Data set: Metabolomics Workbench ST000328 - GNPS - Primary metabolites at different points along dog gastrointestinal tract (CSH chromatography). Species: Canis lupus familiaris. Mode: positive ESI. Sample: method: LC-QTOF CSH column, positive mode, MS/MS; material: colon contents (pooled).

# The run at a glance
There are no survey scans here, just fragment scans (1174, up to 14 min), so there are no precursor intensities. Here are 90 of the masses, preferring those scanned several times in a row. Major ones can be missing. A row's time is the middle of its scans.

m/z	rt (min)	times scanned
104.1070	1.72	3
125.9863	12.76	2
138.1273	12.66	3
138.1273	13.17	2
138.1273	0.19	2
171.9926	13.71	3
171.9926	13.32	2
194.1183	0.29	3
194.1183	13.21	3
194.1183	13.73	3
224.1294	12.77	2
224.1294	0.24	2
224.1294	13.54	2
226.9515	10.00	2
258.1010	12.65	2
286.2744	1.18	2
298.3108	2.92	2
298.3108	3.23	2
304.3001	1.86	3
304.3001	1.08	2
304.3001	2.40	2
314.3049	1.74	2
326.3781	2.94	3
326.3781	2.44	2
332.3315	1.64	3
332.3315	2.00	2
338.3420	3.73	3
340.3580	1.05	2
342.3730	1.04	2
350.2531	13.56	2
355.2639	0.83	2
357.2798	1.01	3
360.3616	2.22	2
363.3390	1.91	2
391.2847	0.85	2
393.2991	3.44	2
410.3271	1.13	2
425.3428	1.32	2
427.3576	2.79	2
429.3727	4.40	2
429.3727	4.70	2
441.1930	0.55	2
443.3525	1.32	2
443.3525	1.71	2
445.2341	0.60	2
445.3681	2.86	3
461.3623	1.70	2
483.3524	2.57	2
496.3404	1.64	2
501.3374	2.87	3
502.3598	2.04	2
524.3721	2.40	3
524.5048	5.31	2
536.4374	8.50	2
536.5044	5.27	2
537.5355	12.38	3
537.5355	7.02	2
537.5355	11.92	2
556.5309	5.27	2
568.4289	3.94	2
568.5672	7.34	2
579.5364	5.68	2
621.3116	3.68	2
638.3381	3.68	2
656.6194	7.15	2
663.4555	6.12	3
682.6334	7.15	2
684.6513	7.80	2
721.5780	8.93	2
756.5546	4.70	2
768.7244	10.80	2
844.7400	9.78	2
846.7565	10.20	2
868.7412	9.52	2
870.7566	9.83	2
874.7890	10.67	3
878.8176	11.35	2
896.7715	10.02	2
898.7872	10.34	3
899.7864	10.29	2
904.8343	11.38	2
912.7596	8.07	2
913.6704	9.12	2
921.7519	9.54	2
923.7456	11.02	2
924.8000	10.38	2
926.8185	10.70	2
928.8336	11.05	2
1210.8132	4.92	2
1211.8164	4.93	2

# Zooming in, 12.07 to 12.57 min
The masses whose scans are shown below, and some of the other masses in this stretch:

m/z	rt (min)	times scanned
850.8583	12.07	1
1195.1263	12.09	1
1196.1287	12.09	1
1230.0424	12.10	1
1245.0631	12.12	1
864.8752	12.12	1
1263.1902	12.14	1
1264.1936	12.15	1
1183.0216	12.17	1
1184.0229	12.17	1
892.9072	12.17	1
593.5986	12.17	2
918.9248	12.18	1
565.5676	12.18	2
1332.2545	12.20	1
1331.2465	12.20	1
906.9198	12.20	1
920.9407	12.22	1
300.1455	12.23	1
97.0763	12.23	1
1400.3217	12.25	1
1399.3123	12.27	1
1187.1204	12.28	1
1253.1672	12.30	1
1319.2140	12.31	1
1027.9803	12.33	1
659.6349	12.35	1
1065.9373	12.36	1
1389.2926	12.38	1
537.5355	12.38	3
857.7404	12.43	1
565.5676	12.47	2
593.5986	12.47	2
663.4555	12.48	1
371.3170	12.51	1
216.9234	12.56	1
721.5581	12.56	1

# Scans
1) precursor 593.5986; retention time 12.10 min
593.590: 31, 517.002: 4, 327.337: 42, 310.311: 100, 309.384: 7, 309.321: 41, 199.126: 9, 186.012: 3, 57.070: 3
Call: [M+H]+ of C38H76N2O2; a weak lead is CCCCCCCCCCCCCCCCCC(=O)NCCNC(=O)CCCCCCCCCCCCCCCCC or something close to it. Likely class: Fatty Acyls. This scan alone may not settle the call.
Assigned peaks: 310.311 = C20H40NO+; 327.337 = C20H43N2O+; 593.590 = precursor

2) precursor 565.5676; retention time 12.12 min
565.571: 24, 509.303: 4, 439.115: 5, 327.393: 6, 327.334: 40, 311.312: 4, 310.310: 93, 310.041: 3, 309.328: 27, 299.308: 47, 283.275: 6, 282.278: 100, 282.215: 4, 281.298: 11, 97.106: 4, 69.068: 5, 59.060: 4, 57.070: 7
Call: Ion formula probably C36H73N2O2+. This spectrum alone may not be enough to confirm it.
Assigned peaks: 57.070 = C4H9+; 59.060 = C2H7N2+; 282.278 = C18H36NO+; 283.275 = C17H35N2O+; 310.310 = C20H40NO+; 565.571 = precursor
Chance of each structure for C36H72N2O2 [M+H]+: N-[2-(hexadecanoylamino)ethyl]octadecanamide, CCCCCCCCCCCCCCCCCC(=O)NCCNC(=O)CCCCCCCCCCCCCCC, p=11%; CCCCCCCCCCCCCCCC(=O)NCCN(CC)C(=O)CCCCCCCCCCCCCCC (in silico), p=5%; not listed, p=84%

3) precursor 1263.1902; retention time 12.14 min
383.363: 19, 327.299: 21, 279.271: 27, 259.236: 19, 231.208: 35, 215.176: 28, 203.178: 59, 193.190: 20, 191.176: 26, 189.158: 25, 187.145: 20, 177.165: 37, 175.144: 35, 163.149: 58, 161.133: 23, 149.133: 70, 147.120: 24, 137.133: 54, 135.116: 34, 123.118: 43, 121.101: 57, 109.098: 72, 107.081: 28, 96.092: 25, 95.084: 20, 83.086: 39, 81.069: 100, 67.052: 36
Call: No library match. Formula: undetermined. Low-mass fragments fit 161.133 C12H17+, 149.133 C11H17+, 137.133 C10H17+, 135.116 C10H15+, 121.101 C9H13+, 107.081 C3H11N2O2+, 83.086 C6H11+, 81.069 C6H9+.

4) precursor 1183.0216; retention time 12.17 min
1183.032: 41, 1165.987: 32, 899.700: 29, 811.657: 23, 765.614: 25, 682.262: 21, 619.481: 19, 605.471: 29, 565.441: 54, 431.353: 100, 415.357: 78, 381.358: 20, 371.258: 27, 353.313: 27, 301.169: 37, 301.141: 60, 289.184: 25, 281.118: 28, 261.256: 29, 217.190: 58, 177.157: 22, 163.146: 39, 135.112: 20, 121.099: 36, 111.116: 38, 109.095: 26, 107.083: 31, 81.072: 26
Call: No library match. Formula: undetermined. Precursor loses NH3 to 1165.987. Low-mass fragments fit 135.112 C5H15N2O2+, 111.116 C8H15+.

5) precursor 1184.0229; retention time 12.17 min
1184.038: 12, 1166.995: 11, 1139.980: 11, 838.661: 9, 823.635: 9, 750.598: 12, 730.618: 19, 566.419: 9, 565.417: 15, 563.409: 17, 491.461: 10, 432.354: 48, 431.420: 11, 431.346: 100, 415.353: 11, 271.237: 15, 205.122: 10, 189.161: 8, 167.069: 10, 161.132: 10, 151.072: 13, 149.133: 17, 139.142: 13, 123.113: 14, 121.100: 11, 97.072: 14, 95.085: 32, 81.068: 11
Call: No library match. Formula: undetermined. Precursor loses NH3 to 1166.995. Low-mass fragments fit 161.132 C12H17+, 149.133 C11H17+, 121.100 C9H13+, 95.085 C7H11+.

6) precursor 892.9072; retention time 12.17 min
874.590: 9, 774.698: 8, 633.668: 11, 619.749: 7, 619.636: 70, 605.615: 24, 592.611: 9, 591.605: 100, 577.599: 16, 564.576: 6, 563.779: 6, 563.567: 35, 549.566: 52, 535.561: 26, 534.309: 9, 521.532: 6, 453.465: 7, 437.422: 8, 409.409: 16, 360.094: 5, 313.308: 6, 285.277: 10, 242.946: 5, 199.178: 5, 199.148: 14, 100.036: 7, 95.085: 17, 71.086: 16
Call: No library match. Formula: undetermined. Low-mass fragments fit 95.085 C7H11+, 71.086 C5H11+.

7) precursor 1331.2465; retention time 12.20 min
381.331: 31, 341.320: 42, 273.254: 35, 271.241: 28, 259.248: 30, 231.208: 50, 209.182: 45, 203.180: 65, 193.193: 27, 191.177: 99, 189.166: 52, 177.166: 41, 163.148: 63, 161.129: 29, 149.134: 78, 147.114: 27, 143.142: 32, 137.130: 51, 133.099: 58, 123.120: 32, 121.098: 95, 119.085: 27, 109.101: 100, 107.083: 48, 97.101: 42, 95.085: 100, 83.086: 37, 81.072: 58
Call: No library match. Formula: undetermined. Low-mass fragments fit 163.148 C12H19+, 119.085 C9H11+, 109.101 C8H13+, 97.101 C7H13+, 95.085 C7H11+, 83.086 C6H11+.

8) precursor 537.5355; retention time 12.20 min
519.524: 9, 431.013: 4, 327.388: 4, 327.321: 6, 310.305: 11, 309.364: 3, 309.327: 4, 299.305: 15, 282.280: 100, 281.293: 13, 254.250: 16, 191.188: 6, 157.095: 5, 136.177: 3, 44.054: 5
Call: Ion formula probably C34H69N2O2+. This scan alone may not settle the call.
Assigned peaks: 281.293 = C18H37N2+; 282.280 = C18H36NO+; 299.305 = C18H39N2O+; 519.524 = C34H67N2O+
Chance of each structure for C34H68N2O2 [M+H]+: N-[2-(hexadecanoylamino)ethyl]hexadecanamide, CCCCCCCCCCCCCCCC(=O)NCCNC(=O)CCCCCCCCCCCCCCC, p=24%; not listed, p=76%

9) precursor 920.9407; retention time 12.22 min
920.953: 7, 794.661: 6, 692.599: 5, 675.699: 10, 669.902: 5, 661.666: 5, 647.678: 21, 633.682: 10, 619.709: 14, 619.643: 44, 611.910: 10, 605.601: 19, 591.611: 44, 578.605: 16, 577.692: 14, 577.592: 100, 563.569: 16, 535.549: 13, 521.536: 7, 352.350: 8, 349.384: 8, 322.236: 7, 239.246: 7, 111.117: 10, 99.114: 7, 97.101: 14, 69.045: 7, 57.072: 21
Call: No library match. Formula: undetermined. Low-mass fragments fit 111.117 C8H15+, 97.101 C7H13+, 69.045 C3H5N2+.

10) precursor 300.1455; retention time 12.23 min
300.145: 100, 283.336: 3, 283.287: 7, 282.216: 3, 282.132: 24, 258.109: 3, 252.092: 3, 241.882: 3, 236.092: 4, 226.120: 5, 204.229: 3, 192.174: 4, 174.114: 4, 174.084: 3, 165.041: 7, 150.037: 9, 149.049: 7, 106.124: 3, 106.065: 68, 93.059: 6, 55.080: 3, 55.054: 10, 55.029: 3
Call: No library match. Candidate ion formulas, none certain: C14H22NO6+ 0.86. If right, neutral C14H21NO6, [M+H]+. If C14H22NO6+: peaks explained: 282.132 C14H20NO5+, 236.092 C12H14NO4+, 106.065 C7H8N+, 55.054 C4H7+.

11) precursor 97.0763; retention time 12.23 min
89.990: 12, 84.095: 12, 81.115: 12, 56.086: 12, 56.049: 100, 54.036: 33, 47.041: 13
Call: Ion formula C5H9N2+; adduct and structure open.
Assigned peaks: 56.049 = C3H6N+

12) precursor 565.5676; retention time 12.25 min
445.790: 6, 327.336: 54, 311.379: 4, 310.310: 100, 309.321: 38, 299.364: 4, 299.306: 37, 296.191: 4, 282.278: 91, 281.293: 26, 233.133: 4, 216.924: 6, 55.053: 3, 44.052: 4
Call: Likely N-[2-(hexadecanoylamino)ethyl]octadecanamide, CCCCCCCCCCCCCCCCCC(=O)NCCNC(=O)CCCCCCCCCCCCCCC or a close isomer (C36H72N2O2, [M+H]+).
Assigned peaks: 281.293 = C18H37N2+; 282.278 = C18H36NO+; 299.306 = C18H39N2O+; 310.310 = C20H40NO+; 327.336 = C20H43N2O+

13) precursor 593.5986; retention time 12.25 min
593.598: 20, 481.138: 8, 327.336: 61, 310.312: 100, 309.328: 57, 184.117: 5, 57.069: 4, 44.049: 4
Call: [M+H]+ of C38H76N2O2; a weak lead is CCCCCCCCCCCCCCCCCC(=O)NCCNC(=O)CCCCCCCCCCCCCCCCC or something close to it.
Assigned peaks: 44.049 = C2H6N+; 309.328 = C20H41N2+; 310.312 = C20H40NO+; 327.336 = C20H43N2O+; 593.598 = precursor
Chance of each structure for C38H76N2O2 [M+H]+: CCCCCCCCCCCCCCCCCC(=O)NCCNC(=O)CCCCCCCCCCCCCCCCC, p=43%; not listed, p=57%

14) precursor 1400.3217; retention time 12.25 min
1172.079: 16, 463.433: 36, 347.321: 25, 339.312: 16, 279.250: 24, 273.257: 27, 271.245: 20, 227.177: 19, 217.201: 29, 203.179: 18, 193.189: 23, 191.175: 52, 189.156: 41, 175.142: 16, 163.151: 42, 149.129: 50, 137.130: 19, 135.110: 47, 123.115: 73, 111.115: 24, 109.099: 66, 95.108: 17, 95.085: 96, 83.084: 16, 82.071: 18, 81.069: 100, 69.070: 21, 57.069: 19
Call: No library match. Formula: undetermined. Low-mass fragments fit 95.085 C7H11+, 81.069 C6H9+, 69.070 C5H9+, 57.069 C4H9+.

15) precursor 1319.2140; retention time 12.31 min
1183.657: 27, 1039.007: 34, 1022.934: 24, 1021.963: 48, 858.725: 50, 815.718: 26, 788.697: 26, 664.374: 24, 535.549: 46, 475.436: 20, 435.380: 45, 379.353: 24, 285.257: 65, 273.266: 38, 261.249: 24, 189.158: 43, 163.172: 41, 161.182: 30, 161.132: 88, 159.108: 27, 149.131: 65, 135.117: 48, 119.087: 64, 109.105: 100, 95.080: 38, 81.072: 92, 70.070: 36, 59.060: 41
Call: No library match. Formula: undetermined. Low-mass fragments fit 161.132 C12H17+, 135.117 C10H15+, 59.060 C2H7N2+.

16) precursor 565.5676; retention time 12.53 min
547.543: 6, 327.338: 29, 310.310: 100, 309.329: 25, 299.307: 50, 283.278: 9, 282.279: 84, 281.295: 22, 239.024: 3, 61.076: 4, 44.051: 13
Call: Likely N-[2-(hexadecanoylamino)ethyl]octadecanamide, CCCCCCCCCCCCCCCCCC(=O)NCCNC(=O)CCCCCCCCCCCCCCC or a close isomer (C36H72N2O2, [M+H]+).
Assigned peaks: 281.295 = C18H37N2+; 282.279 = C18H36NO+; 299.307 = C18H39N2O+; 310.310 = C20H40NO+; 327.338 = C20H43N2O+

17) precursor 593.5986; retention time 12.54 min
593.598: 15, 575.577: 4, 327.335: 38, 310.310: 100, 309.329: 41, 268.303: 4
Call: [M+H]+ of C38H76N2O2; a weak lead is CCCCCCCCCCCCCCCCCC(=O)NCCNC(=O)CCCCCCCCCCCCCCCCC or something close to it. Likely class: Fatty Acyls. This scan alone may not settle the call.
Assigned peaks: 310.310 = C20H40NO+; 327.335 = C20H43N2O+; 593.598 = precursor

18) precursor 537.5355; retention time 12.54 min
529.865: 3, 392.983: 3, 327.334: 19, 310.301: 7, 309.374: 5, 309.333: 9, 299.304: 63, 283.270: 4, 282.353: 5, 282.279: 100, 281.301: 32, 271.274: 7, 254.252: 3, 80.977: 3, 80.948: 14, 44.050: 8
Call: Ion formula probably C34H69N2O2+. This scan alone may not settle the call.
Assigned peaks: 44.050 = C2H6N+; 271.274 = C16H35N2O+; 282.279 = C18H36NO+; 299.304 = C18H39N2O+
Chance of each structure for C34H68N2O2 [M+H]+: N-[2-(hexadecanoylamino)ethyl]hexadecanamide, CCCCCCCCCCCCCCCC(=O)NCCNC(=O)CCCCCCCCCCCCCCC, p=24%; not listed, p=76%

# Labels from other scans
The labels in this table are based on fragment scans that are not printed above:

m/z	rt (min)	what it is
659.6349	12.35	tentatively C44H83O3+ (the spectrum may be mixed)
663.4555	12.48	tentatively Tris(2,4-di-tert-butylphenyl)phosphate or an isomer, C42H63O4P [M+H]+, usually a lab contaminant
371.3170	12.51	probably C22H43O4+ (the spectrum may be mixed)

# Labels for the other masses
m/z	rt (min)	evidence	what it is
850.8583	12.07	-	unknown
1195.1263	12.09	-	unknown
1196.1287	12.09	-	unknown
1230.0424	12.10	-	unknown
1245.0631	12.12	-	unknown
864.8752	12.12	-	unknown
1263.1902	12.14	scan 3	unknown
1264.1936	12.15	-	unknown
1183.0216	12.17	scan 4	unknown
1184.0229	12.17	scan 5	unknown
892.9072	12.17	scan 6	unknown
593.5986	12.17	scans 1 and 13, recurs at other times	tentatively CCCCCCCCCCCCCCCCCC(=O)NCCNC(=O)CCCCCCCCCCCCCCCCC or an isomer, C38H76N2O2 [M+H]+, usually a lab contaminant (perhaps background, or a peak's tail)
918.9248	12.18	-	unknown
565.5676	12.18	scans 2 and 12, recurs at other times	likely N-[2-(hexadecanoylamino)ethyl]octadecanamide or an isomer, C36H72N2O2 [M+H]+, usually a lab contaminant (perhaps background, or a peak's tail)
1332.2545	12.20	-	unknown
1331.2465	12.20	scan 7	unknown
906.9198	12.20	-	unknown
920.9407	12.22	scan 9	unknown
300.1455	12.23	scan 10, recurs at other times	unknown (perhaps background, or a peak's tail)
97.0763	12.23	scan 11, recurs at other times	C5H9N2+ (perhaps background, or a peak's tail)
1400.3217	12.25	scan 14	unknown
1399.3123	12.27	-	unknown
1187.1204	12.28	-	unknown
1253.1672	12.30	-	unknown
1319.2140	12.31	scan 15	unknown
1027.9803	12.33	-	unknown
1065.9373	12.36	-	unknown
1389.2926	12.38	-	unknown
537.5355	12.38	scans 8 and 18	tentatively C34H69N2O2+
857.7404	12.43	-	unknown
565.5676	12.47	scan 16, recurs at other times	likely N-[2-(hexadecanoylamino)ethyl]octadecanamide or an isomer, C36H72N2O2 [M+H]+, usually a lab contaminant (perhaps background, or a peak's tail)
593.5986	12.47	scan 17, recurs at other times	tentatively CCCCCCCCCCCCCCCCCC(=O)NCCNC(=O)CCCCCCCCCCCCCCCCC or an isomer, C38H76N2O2 [M+H]+, usually a lab contaminant (perhaps background, or a peak's tail)
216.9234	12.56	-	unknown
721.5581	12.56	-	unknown